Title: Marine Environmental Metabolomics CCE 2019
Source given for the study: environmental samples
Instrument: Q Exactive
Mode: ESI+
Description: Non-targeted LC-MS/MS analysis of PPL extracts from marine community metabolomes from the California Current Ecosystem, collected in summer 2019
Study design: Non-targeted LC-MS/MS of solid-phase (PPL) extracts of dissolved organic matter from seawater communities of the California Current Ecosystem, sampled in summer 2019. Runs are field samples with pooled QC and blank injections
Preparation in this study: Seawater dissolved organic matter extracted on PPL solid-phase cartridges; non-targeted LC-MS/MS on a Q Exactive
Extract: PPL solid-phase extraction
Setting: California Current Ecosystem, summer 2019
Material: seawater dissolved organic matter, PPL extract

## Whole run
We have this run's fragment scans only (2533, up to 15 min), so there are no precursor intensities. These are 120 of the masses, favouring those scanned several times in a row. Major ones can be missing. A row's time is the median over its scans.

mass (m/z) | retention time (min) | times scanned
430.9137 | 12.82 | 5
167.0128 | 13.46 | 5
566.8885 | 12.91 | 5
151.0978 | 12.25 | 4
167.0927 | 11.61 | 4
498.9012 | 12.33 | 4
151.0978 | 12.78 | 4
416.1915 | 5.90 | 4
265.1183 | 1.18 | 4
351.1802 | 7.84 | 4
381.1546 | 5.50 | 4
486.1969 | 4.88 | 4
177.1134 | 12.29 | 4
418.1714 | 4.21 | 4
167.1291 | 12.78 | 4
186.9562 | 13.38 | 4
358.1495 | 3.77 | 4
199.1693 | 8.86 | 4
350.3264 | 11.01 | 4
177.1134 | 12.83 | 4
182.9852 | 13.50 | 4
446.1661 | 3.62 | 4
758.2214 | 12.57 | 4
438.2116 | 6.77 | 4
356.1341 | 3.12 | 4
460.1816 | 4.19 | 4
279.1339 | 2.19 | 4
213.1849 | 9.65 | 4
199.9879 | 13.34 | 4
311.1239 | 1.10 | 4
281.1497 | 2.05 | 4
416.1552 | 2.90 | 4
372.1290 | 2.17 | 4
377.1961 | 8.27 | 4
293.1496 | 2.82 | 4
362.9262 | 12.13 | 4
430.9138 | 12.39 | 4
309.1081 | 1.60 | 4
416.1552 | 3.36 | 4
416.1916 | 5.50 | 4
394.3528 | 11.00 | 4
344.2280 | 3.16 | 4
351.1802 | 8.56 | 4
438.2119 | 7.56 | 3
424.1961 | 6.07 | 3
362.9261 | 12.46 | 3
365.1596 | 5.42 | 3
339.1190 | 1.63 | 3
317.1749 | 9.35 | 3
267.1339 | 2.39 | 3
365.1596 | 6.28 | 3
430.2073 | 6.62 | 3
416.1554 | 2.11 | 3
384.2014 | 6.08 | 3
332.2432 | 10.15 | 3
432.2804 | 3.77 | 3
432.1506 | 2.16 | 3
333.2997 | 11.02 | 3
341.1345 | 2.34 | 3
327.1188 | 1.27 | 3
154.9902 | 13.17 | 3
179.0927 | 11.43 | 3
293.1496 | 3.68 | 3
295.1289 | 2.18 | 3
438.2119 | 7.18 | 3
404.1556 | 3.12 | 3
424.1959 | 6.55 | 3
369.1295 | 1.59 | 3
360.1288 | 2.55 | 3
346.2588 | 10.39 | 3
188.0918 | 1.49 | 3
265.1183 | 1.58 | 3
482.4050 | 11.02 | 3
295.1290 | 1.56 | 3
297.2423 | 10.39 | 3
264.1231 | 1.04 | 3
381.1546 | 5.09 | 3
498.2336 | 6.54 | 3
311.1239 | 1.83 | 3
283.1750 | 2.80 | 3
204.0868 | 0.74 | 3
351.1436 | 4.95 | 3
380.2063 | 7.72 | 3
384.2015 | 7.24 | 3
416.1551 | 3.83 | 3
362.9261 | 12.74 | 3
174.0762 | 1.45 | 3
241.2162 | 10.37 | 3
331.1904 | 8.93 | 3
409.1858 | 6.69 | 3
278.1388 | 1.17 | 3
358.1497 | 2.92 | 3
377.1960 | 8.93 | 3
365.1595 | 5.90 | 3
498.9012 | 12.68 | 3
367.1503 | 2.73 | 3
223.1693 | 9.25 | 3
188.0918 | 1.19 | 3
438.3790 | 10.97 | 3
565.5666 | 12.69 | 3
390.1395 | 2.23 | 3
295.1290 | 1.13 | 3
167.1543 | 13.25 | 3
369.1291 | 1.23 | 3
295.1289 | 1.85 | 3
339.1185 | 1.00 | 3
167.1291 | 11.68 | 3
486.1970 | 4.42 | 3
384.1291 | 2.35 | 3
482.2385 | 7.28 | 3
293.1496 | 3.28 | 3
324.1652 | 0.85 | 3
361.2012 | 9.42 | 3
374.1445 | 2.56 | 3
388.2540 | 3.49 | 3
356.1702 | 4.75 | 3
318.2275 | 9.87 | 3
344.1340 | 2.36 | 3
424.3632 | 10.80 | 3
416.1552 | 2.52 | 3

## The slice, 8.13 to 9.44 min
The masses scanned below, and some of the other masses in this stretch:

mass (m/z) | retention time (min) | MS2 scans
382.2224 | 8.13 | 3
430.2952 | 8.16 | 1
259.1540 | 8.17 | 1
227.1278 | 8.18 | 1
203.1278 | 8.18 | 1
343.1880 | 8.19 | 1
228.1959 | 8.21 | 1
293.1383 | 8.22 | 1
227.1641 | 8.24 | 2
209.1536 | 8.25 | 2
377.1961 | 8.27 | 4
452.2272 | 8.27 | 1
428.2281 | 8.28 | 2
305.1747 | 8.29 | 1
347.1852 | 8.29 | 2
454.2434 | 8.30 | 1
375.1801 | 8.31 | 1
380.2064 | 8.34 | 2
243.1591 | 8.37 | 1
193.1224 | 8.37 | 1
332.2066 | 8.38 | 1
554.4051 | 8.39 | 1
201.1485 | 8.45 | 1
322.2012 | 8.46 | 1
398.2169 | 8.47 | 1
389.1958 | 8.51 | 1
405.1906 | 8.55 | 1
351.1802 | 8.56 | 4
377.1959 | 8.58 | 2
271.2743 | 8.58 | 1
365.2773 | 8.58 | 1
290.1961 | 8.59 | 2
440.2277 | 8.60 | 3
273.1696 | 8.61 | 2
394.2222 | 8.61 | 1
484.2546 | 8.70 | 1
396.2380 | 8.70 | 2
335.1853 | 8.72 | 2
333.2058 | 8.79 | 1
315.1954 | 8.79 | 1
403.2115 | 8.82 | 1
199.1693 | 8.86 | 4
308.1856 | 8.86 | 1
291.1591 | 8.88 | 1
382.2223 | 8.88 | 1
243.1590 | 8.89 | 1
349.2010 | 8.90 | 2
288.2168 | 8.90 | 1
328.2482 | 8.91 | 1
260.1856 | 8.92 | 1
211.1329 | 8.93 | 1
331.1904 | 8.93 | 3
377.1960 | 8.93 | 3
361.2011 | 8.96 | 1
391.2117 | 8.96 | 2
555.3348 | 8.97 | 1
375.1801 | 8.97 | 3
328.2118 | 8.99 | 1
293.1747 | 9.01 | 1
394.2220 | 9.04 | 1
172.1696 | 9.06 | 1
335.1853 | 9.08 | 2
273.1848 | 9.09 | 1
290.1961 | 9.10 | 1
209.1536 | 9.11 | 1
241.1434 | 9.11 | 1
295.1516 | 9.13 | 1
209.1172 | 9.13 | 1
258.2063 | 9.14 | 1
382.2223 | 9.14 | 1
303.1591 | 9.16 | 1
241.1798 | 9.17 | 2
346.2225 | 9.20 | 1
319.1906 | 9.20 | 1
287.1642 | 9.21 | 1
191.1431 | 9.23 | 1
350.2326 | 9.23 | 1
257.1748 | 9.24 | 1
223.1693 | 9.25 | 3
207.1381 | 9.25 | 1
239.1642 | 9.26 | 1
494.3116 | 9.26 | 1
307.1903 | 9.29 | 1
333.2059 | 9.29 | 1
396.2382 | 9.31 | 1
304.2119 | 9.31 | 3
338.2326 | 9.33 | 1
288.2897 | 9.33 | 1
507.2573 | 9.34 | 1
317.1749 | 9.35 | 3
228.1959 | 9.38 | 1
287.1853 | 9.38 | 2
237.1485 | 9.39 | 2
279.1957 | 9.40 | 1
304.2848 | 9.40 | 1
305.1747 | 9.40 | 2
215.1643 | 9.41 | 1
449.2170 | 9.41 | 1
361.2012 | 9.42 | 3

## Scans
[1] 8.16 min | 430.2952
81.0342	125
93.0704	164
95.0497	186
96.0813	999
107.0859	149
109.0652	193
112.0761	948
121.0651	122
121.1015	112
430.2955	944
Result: Ion formula C26H40NO4+; adduct and structure open.
Assigned peaks:
81.0342 C5H5O+
93.0704 C7H9+
95.0497 C6H7O+
96.0813 C6H10N+
107.0859 C8H11+
109.0652 C7H9O+
112.0761 C6H10NO+
121.0651 C8H9O+
121.1015 C9H13+
430.2955 precursor

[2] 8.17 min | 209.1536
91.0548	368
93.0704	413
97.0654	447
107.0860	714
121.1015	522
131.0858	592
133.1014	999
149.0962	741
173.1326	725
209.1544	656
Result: Ion formula C13H21O2+; adduct and structure open.
Assigned peaks:
91.0548 C7H7+
93.0704 C7H9+
97.0654 C6H9O+
107.0860 C8H11+
121.1015 C9H13+ loss of C4H8O2
131.0858 C10H11+
133.1014 C10H13+ loss of C3H8O2
149.0962 C10H13O+ loss of C3H8O
173.1326 C13H17+ loss of 2 H2O
209.1544 precursor

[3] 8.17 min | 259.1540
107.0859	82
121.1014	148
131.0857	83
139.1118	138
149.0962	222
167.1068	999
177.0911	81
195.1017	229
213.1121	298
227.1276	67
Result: Tentatively dimethyl 4-oxoundecanedioate, COC(=O)CCCCCCC(=O)CCC(=O)OC or a related isomer (C13H22O5, [M+H]+).
Assigned peaks:
107.0859 C8H11+
121.1014 C9H13+
131.0857 C10H11+
139.1118 C9H15O+
149.0962 C10H13O+
167.1068 C10H15O2+ loss of C3H8O3
177.0911 C11H13O2+
195.1017 C11H15O3+
213.1121 C11H17O4+ loss of C2H6O
Ranked candidates for C13H22O5 [M+H]+:
dimethyl 4-oxoundecanedioate, COC(=O)CCCCCCC(=O)CCC(=O)OC 14%
other 86%

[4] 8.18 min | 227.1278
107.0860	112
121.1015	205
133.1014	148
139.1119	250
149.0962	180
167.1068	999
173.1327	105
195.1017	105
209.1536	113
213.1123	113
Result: Ion C12H19O4+, likely [M+H]+ of C12H18O4; structure open.
Assigned peaks:
107.0860 C8H11+
121.1015 C9H13+
133.1014 C10H13+ loss of C2H6O4
139.1119 C9H15O+ loss of C3H4O3
149.0962 C10H13O+ loss of C2H6O3
167.1068 C10H15O2+ loss of C2H4O2
195.1017 C11H15O3+ loss of CH4O
213.1123 C11H17O4+ loss of CH2

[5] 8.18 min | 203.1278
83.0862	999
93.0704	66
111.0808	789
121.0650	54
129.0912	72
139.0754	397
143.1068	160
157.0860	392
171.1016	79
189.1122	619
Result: Ion C10H19O4+, likely [M+H]+ of C10H18O4; structure open.
Assigned peaks:
83.0862 C6H11+
93.0704 C7H9+
111.0808 C7H11O+ loss of C3H8O3
121.0650 C8H9O+
129.0912 C7H13O2+ loss of C3H6O2
139.0754 C8H11O2+
143.1068 C8H15O2+ loss of C2H4O2
157.0860 C8H13O3+ loss of C2H6O
171.1016 C9H15O3+ loss of CH4O
189.1122 C9H17O4+ loss of CH2
Ranked candidates for C10H18O4 [M+H]+:
8-ethoxy-8-oxooctanoic acid, CCOC(=O)CCCCCCC(=O)O 18%
Dimethyl suberate, COC(=O)CCCCCCC(=O)OC 13%
Sebacic acid, O=C(O)CCCCCCCCC(=O)O 9%
COC(=O)CCCCCCCC(=O)O 8%
other 52%

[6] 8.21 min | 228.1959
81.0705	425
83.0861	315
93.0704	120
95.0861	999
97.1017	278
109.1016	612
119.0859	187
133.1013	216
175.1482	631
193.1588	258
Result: Ion formula C13H26NO2+; adduct and structure open.
Assigned peaks:
81.0705 C6H9+
83.0861 C6H11+
93.0704 C7H9+
95.0861 C7H11+
97.1017 C7H13+
109.1016 C8H13+
119.0859 C9H11+
133.1013 C10H13+
175.1482 C13H19+ loss of 2 H2O + NH3
193.1588 C13H21O+ loss of H2O + NH3

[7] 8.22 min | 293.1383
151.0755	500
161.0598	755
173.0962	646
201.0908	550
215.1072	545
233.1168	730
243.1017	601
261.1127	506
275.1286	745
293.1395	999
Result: Ion formula C16H21O5+; adduct and structure open.
Assigned peaks:
151.0755 C9H11O2+
161.0598 C10H9O2+
215.1072 C14H15O2+ loss of C2H6O3
243.1017 C15H15O3+
261.1127 C15H17O4+ loss of CH4O
275.1286 C16H19O4+ loss of H2O
293.1395 precursor

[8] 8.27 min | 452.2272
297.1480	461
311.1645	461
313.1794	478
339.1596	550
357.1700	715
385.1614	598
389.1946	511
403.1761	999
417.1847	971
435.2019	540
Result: Ion C23H34NO8+, likely [M+NH4]+ of C23H30O8; structure open.
Assigned peaks:
311.1645 C20H23O3+
339.1596 C21H23O4+
357.1700 C21H25O5+
403.1761 C22H27O7+
435.2019 C23H31O8+ loss of NH3

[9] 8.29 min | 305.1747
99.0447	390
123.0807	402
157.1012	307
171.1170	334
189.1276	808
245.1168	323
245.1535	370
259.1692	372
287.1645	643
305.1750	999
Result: Ion formula C18H25O4+; adduct and structure open.
Assigned peaks:
99.0447 C5H7O2+
123.0807 C8H11O+
157.1012 C12H13+
171.1170 C13H15+
189.1276 C13H17O+
287.1645 C18H23O3+ loss of H2O
305.1750 precursor

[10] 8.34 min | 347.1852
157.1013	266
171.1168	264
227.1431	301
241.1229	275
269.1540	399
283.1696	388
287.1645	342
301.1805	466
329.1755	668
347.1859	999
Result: Ion formula C20H27O5+; adduct and structure open.
Assigned peaks:
157.1013 C12H13+
171.1168 C13H15+
227.1431 C16H19O+
241.1229 C16H17O2+
269.1540 C18H21O2+ loss of C2H6O3
283.1696 C19H23O2+ loss of CH2O2 + H2O
287.1645 C18H23O3+ loss of C2H4O2
301.1805 C19H25O3+ loss of CH2O2
329.1755 C20H25O4+ loss of H2O
347.1859 precursor

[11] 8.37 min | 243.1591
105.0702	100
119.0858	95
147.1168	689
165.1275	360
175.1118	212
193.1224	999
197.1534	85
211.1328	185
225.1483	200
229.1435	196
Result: Ion C13H23O4+, likely [M+H]+ of C13H22O4; structure open.
Assigned peaks:
105.0702 C8H9+
119.0858 C9H11+
147.1168 C11H15+
165.1275 C11H17O+ loss of C2H6O3
175.1118 C12H15O+
193.1224 C12H17O2+
211.1328 C12H19O3+ loss of CH4O
229.1435 C12H21O4+ loss of CH2

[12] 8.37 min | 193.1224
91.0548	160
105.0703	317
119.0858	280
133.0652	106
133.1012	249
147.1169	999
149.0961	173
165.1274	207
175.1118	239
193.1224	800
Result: Ion formula C12H17O2+; adduct and structure open.
Assigned peaks:
91.0548 C7H7+
105.0703 C8H9+ loss of C4H8O2
119.0858 C9H11+ loss of C3H6O2
133.0652 C9H9O+ loss of C3H8O
133.1012 C10H13+ loss of C2H4O2
147.1169 C11H15+ loss of CH2O2
149.0961 C10H13O+ loss of C2H4O
165.1274 C11H17O+ loss of CO
175.1118 C12H15O+ loss of H2O
193.1224 precursor

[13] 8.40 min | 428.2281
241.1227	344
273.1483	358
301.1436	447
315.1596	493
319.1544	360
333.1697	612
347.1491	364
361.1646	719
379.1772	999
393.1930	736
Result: Ion C21H34NO8+, likely [M+NH4]+ of C21H30O8; structure open.
Assigned peaks:
301.1436 C18H21O4+
315.1596 C19H23O4+
319.1544 C18H23O5+
379.1772 C20H27O7+
393.1930 C21H29O7+ loss of H2O + NH3

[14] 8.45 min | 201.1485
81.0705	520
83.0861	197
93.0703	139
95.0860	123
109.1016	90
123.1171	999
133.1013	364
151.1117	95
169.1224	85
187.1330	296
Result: Ion C11H21O3+, likely [M+H]+ of C11H20O3; structure open.
Assigned peaks:
81.0705 C6H9+
83.0861 C6H11+
93.0703 C7H9+
95.0860 C7H11+
109.1016 C8H13+ loss of C3H8O3
123.1171 C9H15+ loss of C2H6O3
133.1013 C10H13+
151.1117 C10H15O+
169.1224 C10H17O2+ loss of CH4O
187.1330 C10H19O3+ loss of CH2
Ranked candidates for C11H20O3 [M+H]+:
Methyl 9-oxodecanoate, COC(=O)CCCCCCCC(C)=O 43%
methyl (2S,4S,6R)-2,4,6-trimethyl-7-oxoheptanoate, COC(=O)C(C)CC(C)CC(C)C=O 5%
other 52%

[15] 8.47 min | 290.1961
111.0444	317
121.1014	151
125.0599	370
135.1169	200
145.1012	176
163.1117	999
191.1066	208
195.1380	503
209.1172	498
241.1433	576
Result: Ion C14H28NO5+, likely [M+NH4]+ of C14H24O5; structure open.
Assigned peaks:
111.0444 C6H7O2+
121.1014 C9H13+
125.0599 C7H9O2+
135.1169 C10H15+
145.1012 C11H13+
163.1117 C11H15O+
191.1066 C12H15O2+
195.1380 C12H19O2+
209.1172 C12H17O3+
Ranked candidates for C14H24O5 [M+NH4]+:
dimethyl 6-oxododecanedioate, COC(=O)CCCCCC(=O)CCCCC(=O)OC 10%
other 90%

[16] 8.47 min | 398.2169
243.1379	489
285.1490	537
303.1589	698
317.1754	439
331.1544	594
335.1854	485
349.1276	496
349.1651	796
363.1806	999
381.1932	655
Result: Ion C20H32NO7+, likely [M+NH4]+ of C20H28O7; structure open.
Assigned peaks:
285.1490 C18H21O3+
317.1754 C19H25O4+
331.1544 C19H23O5+
349.1651 C19H25O6+
363.1806 C20H27O6+ loss of H2O + NH3
381.1932 C20H29O7+ loss of NH3

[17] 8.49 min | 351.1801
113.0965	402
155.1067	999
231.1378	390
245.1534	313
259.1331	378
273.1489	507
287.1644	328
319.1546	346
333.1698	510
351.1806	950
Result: Ion formula C19H27O6+; adduct and structure open.
Assigned peaks:
113.0965 C7H13O+
155.1067 C9H15O2+
259.1331 C16H19O3+ loss of C3H8O3
273.1489 C17H21O3+ loss of C2H6O3
287.1644 C18H23O3+ loss of CH2O2 + H2O
319.1546 C18H23O5+ loss of CH4O
351.1806 precursor

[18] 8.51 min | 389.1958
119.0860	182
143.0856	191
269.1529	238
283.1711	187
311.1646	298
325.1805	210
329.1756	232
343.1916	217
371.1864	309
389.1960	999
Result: Ion formula C22H29O6+; adduct and structure open.
Assigned peaks:
119.0860 C9H11+
143.0856 C11H11+
283.1711 C19H23O2+
311.1646 C20H23O3+ loss of C2H6O3
325.1805 C21H25O3+ loss of CH2O2 + H2O
329.1756 C20H25O4+ loss of C2H4O2
343.1916 C21H27O4+ loss of CH2O2
371.1864 C22H27O5+ loss of H2O
389.1960 precursor

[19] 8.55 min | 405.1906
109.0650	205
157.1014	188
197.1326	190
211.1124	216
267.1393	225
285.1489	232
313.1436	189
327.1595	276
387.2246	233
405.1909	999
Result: Ion formula C22H29O7+; adduct and structure open.
Assigned peaks:
109.0650 C7H9O+
157.1014 C12H13+
197.1326 C15H17+
211.1124 C15H15O+
267.1393 C18H19O2+
285.1489 C18H21O3+
327.1595 C20H23O4+ loss of C2H6O3
405.1909 precursor

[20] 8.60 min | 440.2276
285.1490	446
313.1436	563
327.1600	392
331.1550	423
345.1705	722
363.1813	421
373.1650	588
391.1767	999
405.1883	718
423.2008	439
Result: Ion C22H34NO8+, likely [M+NH4]+ of C22H30O8; structure open.
Assigned peaks:
327.1600 C20H23O4+
331.1550 C19H23O5+
345.1705 C20H25O5+
363.1813 C20H27O6+ loss of C2H7NO2
373.1650 C21H25O6+
391.1767 C21H27O7+

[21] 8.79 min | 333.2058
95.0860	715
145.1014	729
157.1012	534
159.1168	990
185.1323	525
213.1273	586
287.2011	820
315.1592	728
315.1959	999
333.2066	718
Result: Ion formula C20H29O4+; adduct and structure open.
Assigned peaks:
95.0860 C7H11+
145.1014 C11H13+
157.1012 C12H13+
159.1168 C12H15+
185.1323 C14H17+
213.1273 C15H17O+
287.2011 C19H27O2+ loss of CH2O2
315.1959 C20H27O3+ loss of H2O
333.2066 precursor

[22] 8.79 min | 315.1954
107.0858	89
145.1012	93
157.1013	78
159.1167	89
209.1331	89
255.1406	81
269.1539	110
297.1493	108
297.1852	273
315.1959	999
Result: Ion formula C20H27O3+; adduct and structure open.
Assigned peaks:
107.0858 C8H11+
145.1012 C11H13+
157.1013 C12H13+
159.1167 C12H15+
209.1331 C16H17+
269.1539 C18H21O2+ loss of C2H6O
297.1852 C20H25O2+ loss of H2O
315.1959 precursor

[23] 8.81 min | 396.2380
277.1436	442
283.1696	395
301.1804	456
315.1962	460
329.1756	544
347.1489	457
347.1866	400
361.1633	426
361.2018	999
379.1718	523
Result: Ion C21H34NO6+, likely [M+NH4]+ of C21H30O6; structure open.
Assigned peaks:
277.1436 C16H21O4+
283.1696 C19H23O2+
301.1804 C19H25O3+
315.1962 C20H27O3+
329.1756 C20H25O4+
347.1866 C20H27O5+
361.2018 C21H29O5+ loss of H2O + NH3

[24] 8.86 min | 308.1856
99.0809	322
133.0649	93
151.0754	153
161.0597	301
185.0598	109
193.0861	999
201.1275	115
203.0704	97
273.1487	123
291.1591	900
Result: Ion C17H26NO4+, likely [M+NH4]+ of C17H22O4; structure open.
Assigned peaks:
99.0809 C6H11O+
133.0649 C9H9O+
151.0754 C9H11O2+
161.0597 C10H9O2+
193.0861 C11H13O3+
201.1275 C14H17O+
273.1487 C17H21O3+ loss of H2O + NH3

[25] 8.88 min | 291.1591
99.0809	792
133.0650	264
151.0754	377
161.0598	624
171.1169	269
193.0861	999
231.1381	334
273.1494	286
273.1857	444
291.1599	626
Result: Comes out with scan 24, and together they fit one molecule, C17H22O4, as [M+NH4]+ there and [M+H]+ here. That would make the ion C17H23O4+.
Assigned peaks:
99.0809 C6H11O+
133.0650 C9H9O+
151.0754 C9H11O2+
161.0598 C10H9O2+
171.1169 C13H15+
193.0861 C11H13O3+ loss of C6H10O
231.1381 C15H19O2+ loss of C2H4O2
273.1494 C17H21O3+ loss of H2O
291.1599 precursor

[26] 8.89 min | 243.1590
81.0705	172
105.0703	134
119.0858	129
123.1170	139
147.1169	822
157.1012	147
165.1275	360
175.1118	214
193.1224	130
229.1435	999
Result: A weak lead: FA 12:2;O2 methyl ester, C13H22O4, [M+H]+.
Assigned peaks:
81.0705 C6H9+
105.0703 C8H9+
119.0858 C9H11+
123.1170 C9H15+
147.1169 C11H15+
157.1012 C12H13+
165.1275 C11H17O+ loss of C2H6O3
175.1118 C12H15O+
193.1224 C12H17O2+
229.1435 C12H21O4+ loss of CH2

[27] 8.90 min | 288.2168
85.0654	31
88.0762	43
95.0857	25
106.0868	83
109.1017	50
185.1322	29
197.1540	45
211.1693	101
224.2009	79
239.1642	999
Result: Ion C15H30NO4+, likely [M+NH4]+ of C15H26O4; structure open.
Assigned peaks:
109.1017 C8H13+
197.1540 C12H21O2+ loss of C3H9NO2
211.1693 C13H23O2+ loss of C2H7NO2
224.2009 C14H26NO+ loss of CH2O2 + H2O
239.1642 C14H23O3+

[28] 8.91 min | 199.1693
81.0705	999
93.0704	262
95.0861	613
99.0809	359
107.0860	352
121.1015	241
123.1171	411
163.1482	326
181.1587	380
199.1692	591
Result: Ion formula C12H23O2+; adduct and structure open.
Assigned peaks:
81.0705 C6H9+
93.0704 C7H9+
95.0861 C7H11+
99.0809 C6H11O+
107.0860 C8H11+
121.1015 C9H13+
123.1171 C9H15+ loss of C3H8O2
163.1482 C12H19+ loss of 2 H2O
181.1587 C12H21O+ loss of H2O
199.1692 precursor

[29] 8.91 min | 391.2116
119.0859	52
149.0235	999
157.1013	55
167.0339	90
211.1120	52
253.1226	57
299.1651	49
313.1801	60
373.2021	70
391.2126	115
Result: Ion formula C22H31O6+; adduct and structure open.
Assigned peaks:
119.0859 C9H11+
149.0235 C8H5O3+
157.1013 C12H13+
167.0339 C8H7O4+
211.1120 C15H15O+
299.1651 C19H23O3+ loss of C3H8O3
313.1801 C20H25O3+ loss of C2H6O3
373.2021 C22H29O5+ loss of H2O
391.2126 precursor

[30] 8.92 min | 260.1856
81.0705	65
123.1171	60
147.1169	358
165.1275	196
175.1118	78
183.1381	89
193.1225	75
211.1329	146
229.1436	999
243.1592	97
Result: Elutes with scan 26, and the two masses fit one molecule, C13H22O4, as [M+H]+ there and [M+NH4]+ here. That would make the ion C13H26NO4+.
Assigned peaks:
81.0705 C6H9+
123.1171 C9H15+
147.1169 C11H15+
165.1275 C11H17O+
175.1118 C12H15O+
183.1381 C11H19O2+ loss of C2H7NO2
193.1225 C12H17O2+
211.1329 C12H19O3+
229.1436 C12H21O4+ loss of CH5N
243.1592 C13H23O4+ loss of NH3

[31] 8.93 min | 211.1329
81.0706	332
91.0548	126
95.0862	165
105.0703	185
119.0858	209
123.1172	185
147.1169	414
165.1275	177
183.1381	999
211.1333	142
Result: Ion formula C12H19O3+; adduct and structure open.
Assigned peaks:
81.0706 C6H9+
91.0548 C7H7+
95.0862 C7H11+
105.0703 C8H9+
119.0858 C9H11+ loss of C3H8O3
123.1172 C9H15+ loss of C3H4O3
147.1169 C11H15+ loss of CH2O2 + H2O
165.1275 C11H17O+ loss of CH2O2
183.1381 C11H19O2+ loss of CO
211.1333 precursor

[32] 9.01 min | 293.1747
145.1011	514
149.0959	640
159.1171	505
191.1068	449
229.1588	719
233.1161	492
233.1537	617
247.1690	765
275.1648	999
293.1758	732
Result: Ion formula C17H25O4+; adduct and structure open.
Assigned peaks:
145.1011 C11H13+
149.0959 C10H13O+
159.1171 C12H15+
191.1068 C12H15O2+
229.1588 C16H21O+ loss of CH2O2 + H2O
233.1537 C15H21O2+ loss of C2H4O2
275.1648 C17H23O3+ loss of H2O
293.1758 precursor

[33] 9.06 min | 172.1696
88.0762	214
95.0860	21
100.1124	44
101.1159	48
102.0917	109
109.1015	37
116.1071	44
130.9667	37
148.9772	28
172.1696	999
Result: Ion C10H22NO+, likely [M+H]+ of C10H21NO; structure open.
Assigned peaks:
88.0762 C4H10NO+ loss of C6H12
95.0860 C7H11+
100.1124 C6H14N+ loss of C4H8O
102.0917 C5H12NO+ loss of C5H10
109.1015 C8H13+
116.1071 C6H14NO+ loss of C4H8
172.1696 precursor
Ranked candidates for C10H21NO [M+H]+:
Decanamide, CCCCCCCCCC(N)=O 12%
N,N-Dimethyloctanamide, CCCCCCCC(=O)N(C)C 7%
other 81%

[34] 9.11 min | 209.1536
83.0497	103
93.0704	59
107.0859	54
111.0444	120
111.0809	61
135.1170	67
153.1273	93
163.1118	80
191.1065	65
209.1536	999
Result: Ion formula C13H21O2+; adduct and structure open.
Assigned peaks:
83.0497 C5H7O+
93.0704 C7H9+
107.0859 C8H11+
111.0444 C6H7O2+ loss of C7H14
111.0809 C7H11O+ loss of C6H10O
135.1170 C10H15+ loss of C3H6O2
153.1273 C10H17O+ loss of C3H4O
163.1118 C11H15O+ loss of C2H6O
209.1536 precursor

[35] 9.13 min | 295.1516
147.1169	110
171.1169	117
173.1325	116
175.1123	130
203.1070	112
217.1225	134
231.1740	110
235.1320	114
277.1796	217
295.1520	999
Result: Ion C14H24NaO5+, likely [M+Na]+ of C14H24O5; structure open. This ion alone may not settle the call.
Assigned peaks:
147.1169 C11H15+
171.1169 C13H15+
173.1325 C13H17+
175.1123 C12H15O+
203.1070 C13H15O2+
217.1225 C14H17O2+
235.1320 C12H20NaO3+ loss of C2H4O2
295.1520 precursor

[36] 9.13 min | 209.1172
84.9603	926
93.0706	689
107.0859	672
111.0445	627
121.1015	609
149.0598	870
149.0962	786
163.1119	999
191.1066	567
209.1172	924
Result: Ion formula C12H17O3+; adduct and structure open.
Assigned peaks:
93.0706 C7H9+
107.0859 C8H11+
111.0445 C6H7O2+ loss of C6H10O
121.1015 C9H13+ loss of C3H4O3
149.0598 C9H9O2+ loss of C3H8O
149.0962 C10H13O+ loss of C2H4O2
163.1119 C11H15O+ loss of CH2O2
191.1066 C12H15O2+ loss of H2O
209.1172 precursor

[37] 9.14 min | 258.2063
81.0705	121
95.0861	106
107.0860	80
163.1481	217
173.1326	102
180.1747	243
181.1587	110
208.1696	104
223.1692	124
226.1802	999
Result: Ion C14H28NO3+, likely [M+H]+ of C14H27NO3; structure open.
Assigned peaks:
81.0705 C6H9+
95.0861 C7H11+
107.0860 C8H11+
163.1481 C12H19+
173.1326 C13H17+
180.1747 C12H22N+ loss of C2H6O3
181.1587 C12H21O+ loss of C2H7NO2
208.1696 C13H22NO+
223.1692 C14H23O2+ loss of H2O + NH3
226.1802 C13H24NO2+ loss of CH4O
Ranked candidates for C14H27NO3 [M+H]+:
COC(=O)CCCCCCCCCCCC(N)=O (in silico) 9%
14-amino-14-oxotetradecanoic acid, NC(=O)CCCCCCCCCCCCC(=O)O (in silico) 3%
other 88%

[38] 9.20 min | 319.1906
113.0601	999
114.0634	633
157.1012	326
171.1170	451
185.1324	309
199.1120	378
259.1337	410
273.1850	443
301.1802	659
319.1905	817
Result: Ion formula C19H27O4+; adduct and structure open.
Assigned peaks:
113.0601 C6H9O2+
157.1012 C12H13+
171.1170 C13H15+
185.1324 C14H17+
199.1120 C14H15O+
259.1337 C16H19O3+ loss of C3H8O
273.1850 C18H25O2+ loss of CH2O2
301.1802 C19H25O3+ loss of H2O
319.1905 precursor

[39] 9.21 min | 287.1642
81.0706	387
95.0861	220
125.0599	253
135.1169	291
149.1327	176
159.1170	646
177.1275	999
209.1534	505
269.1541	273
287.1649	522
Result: Ion formula C18H23O3+; adduct and structure open.
Assigned peaks:
81.0706 C6H9+
95.0861 C7H11+
125.0599 C7H9O2+
135.1169 C10H15+
149.1327 C11H17+
159.1170 C12H15+
177.1275 C12H17O+
269.1541 C18H21O2+ loss of H2O
287.1649 precursor

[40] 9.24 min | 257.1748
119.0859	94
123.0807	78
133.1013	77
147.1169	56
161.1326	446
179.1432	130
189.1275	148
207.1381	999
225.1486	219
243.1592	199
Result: Ion C14H25O4+, likely [M+H]+ of C14H24O4; structure open.
Assigned peaks:
119.0859 C9H11+
123.0807 C8H11O+
133.1013 C10H13+
147.1169 C11H15+
161.1326 C12H17+
179.1432 C12H19O+ loss of C2H6O3
189.1275 C13H17O+
207.1381 C13H19O2+
225.1486 C13H21O3+ loss of CH4O
243.1592 C13H23O4+ loss of CH2

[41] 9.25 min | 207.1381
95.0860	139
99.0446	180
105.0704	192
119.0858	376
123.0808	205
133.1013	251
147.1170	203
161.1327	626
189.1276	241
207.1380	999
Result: Ion formula C13H19O2+; adduct and structure open.
Assigned peaks:
95.0860 C7H11+
99.0446 C5H7O2+
105.0704 C8H9+
119.0858 C9H11+ loss of C4H8O2
123.0808 C8H11O+ loss of C5H8O
133.1013 C10H13+ loss of C3H6O2
147.1170 C11H15+ loss of C2H4O2
161.1327 C12H17+ loss of CH2O2
189.1276 C13H17O+ loss of H2O
207.1380 precursor

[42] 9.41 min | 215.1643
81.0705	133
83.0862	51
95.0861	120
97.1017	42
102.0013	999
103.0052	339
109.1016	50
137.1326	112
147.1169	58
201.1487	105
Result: Ion C12H23O3+, likely [M+H]+ of C12H22O3; structure open. Some main peaks are unassigned, so the spectrum may be mixed.

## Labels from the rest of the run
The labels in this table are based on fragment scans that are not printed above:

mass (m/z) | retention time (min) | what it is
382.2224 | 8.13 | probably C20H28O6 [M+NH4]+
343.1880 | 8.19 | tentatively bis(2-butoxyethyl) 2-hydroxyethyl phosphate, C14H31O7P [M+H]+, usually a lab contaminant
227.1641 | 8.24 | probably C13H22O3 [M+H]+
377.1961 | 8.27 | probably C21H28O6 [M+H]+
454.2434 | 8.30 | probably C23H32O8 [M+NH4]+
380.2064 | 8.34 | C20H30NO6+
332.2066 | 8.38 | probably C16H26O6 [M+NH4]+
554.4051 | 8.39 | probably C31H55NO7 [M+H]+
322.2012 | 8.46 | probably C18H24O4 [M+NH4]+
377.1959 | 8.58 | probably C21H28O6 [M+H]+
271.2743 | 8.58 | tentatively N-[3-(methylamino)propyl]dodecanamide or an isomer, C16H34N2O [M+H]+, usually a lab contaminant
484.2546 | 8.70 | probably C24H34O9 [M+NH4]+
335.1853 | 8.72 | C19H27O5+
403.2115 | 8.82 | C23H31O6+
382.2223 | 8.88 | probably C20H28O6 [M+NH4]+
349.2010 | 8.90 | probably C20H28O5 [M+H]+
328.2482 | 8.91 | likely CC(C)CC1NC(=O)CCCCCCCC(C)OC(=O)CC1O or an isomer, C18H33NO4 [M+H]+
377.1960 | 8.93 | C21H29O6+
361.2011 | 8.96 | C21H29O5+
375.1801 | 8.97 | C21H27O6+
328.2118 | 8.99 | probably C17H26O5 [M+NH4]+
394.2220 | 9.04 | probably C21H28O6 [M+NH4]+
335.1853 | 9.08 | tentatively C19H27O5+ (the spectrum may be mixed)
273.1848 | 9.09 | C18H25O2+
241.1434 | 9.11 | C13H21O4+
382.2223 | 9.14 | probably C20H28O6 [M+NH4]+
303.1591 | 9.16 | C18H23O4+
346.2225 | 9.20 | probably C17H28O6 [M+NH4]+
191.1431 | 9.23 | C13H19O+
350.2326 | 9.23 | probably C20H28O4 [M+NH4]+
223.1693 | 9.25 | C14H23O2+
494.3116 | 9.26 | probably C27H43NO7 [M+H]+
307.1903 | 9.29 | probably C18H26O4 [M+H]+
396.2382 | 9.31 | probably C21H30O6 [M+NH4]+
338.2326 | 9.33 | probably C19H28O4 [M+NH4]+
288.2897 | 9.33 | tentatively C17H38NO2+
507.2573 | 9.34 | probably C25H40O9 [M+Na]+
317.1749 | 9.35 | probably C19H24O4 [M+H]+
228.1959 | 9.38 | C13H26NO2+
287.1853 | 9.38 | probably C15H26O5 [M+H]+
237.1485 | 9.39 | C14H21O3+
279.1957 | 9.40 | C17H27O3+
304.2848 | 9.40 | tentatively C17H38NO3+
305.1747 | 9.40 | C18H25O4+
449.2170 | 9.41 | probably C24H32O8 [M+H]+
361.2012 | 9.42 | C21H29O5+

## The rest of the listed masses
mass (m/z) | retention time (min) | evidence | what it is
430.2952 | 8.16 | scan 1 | C26H40NO4+
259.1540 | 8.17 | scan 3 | tentatively dimethyl 4-oxoundecanedioate or an isomer, C13H22O5 [M+H]+
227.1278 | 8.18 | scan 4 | probably C12H18O4 [M+H]+
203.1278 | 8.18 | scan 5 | probably C10H18O4 [M+H]+
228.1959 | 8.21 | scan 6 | C13H26NO2+
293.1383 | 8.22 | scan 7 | C16H21O5+
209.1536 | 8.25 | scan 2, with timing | probably [M+H-H2O]+ of the molecule that gives 227.1641 (C13H22O3)
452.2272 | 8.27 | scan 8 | probably C23H30O8 [M+NH4]+
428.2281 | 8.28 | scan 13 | probably C21H30O8 [M+NH4]+
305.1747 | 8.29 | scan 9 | C18H25O4+
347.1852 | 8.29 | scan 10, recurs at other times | C20H27O5+ (perhaps background, or a peak's tail)
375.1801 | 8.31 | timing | probably [M+H-2H2O]+ of the molecule that gives 428.2281 (C21H30O8)
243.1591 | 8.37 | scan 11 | probably C13H22O4 [M+H]+
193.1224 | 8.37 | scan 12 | C12H17O2+
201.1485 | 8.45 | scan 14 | probably C11H20O3 [M+H]+
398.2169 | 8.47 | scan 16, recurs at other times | probably C20H28O7 [M+NH4]+ (perhaps background, or a peak's tail)
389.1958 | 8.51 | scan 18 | C22H29O6+
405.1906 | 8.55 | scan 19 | C22H29O7+
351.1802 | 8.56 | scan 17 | C19H27O6+
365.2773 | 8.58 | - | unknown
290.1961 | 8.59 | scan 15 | probably C14H24O5 [M+NH4]+
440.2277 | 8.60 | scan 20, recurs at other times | probably C22H30O8 [M+NH4]+ (perhaps background, or a peak's tail)
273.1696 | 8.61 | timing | probably [M+H]+ of the molecule that gives 290.1961 (C14H24O5)
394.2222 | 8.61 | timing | probably [M+NH4]+ of the molecule that gives 377.1959 (C21H28O6)
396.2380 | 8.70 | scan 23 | probably C21H30O6 [M+NH4]+
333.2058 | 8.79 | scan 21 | C20H29O4+
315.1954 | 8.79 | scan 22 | C20H27O3+
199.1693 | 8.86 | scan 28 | C12H23O2+
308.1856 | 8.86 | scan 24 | probably C17H22O4 [M+NH4]+
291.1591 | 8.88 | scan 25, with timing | probably [M+H]+ of the molecule that gives 308.1856 (C17H22O4)
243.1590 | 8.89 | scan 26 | tentatively FA 12:2;O2 methyl ester, C13H22O4 [M+H]+
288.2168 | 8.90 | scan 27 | probably C15H26O4 [M+NH4]+
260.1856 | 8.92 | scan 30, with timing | probably [M+NH4]+ of the molecule that gives 243.1590 (tentatively FA 12:2;O2 methyl ester)
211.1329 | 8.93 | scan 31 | C12H19O3+
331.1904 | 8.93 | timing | probably [M+H-H2O]+ of the molecule that gives 349.2010 (C20H28O5)
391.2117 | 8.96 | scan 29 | C22H31O6+
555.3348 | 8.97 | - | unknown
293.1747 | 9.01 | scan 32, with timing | probably [M+H-H2O]+ of the molecule that gives 328.2118 (C17H26O5)
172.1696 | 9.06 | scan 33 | probably C10H21NO [M+H]+
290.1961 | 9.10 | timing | probably [M+NH4]+ of the molecule that gives 295.1516 (C14H24O5)
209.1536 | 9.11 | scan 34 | C13H21O2+
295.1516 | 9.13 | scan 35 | probably C14H24O5 [M+Na]+
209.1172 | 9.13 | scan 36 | C12H17O3+
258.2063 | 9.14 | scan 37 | probably C14H27NO3 [M+H]+
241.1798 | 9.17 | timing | probably [M+H-NH3]+ of the molecule that gives 258.2063 (C14H27NO3)
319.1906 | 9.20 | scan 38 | C19H27O4+
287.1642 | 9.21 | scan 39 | C18H23O3+
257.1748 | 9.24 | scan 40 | probably C14H24O4 [M+H]+
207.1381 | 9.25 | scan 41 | C13H19O2+
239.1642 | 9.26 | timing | probably [M+H-H2O]+ of the molecule that gives 257.1748 (C14H24O4)
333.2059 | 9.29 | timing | probably [M+H]+ of the molecule that gives 350.2326 (C20H28O4)
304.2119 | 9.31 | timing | probably [M+NH4]+ of the molecule that gives 287.1853 (C15H26O5)
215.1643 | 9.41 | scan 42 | probably C12H22O3 [M+H]+ (the spectrum may be mixed)

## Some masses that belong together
- At 8.24 min, 2 masses probably come from one molecule, C13H22O3: 227.1641 [M+H]+ and 209.1536 [M+H-H2O]+.
- At 8.28 min, 2 masses probably come from one molecule, C21H30O8: 428.2281 [M+NH4]+ and 375.1801 [M+H-2H2O]+.
- At 8.58 min, 2 masses probably come from one molecule, C21H28O6: 377.1959 [M+H]+ and 394.2222 [M+NH4]+.
- At 8.59 min, 2 masses probably come from one molecule, C14H24O5: 290.1961 [M+NH4]+ and 273.1696 [M+H]+.
- At 8.86 min, 2 masses probably come from one molecule, C17H22O4: 308.1856 [M+NH4]+ and 291.1591 [M+H]+.
- At 8.89 min, 2 masses probably come from one molecule, tentatively FA 12:2;O2 methyl ester (C13H22O4): 243.1590 [M+H]+ and 260.1856 [M+NH4]+.
- At 8.90 min, 2 masses probably come from one molecule, C20H28O5: 349.2010 [M+H]+ and 331.1904 [M+H-H2O]+.
- At 8.99 min, 2 masses probably come from one molecule, C17H26O5: 328.2118 [M+NH4]+ and 293.1747 [M+H-H2O]+.
- At 9.13 min, 2 masses probably come from one molecule, C14H24O5: 295.1516 [M+Na]+ and 290.1961 [M+NH4]+.
- At 9.14 min, 2 masses probably come from one molecule, C14H27NO3: 258.2063 [M+H]+ and 241.1798 [M+H-NH3]+.
- At 9.23 min, 2 masses probably come from one molecule, C20H28O4: 350.2326 [M+NH4]+ and 333.2059 [M+H]+.
- At 9.24 min, 2 masses probably come from one molecule, C14H24O4: 257.1748 [M+H]+ and 239.1642 [M+H-H2O]+.
- At 9.38 min, 2 masses probably come from one molecule, C15H26O5: 287.1853 [M+H]+ and 304.2119 [M+NH4]+.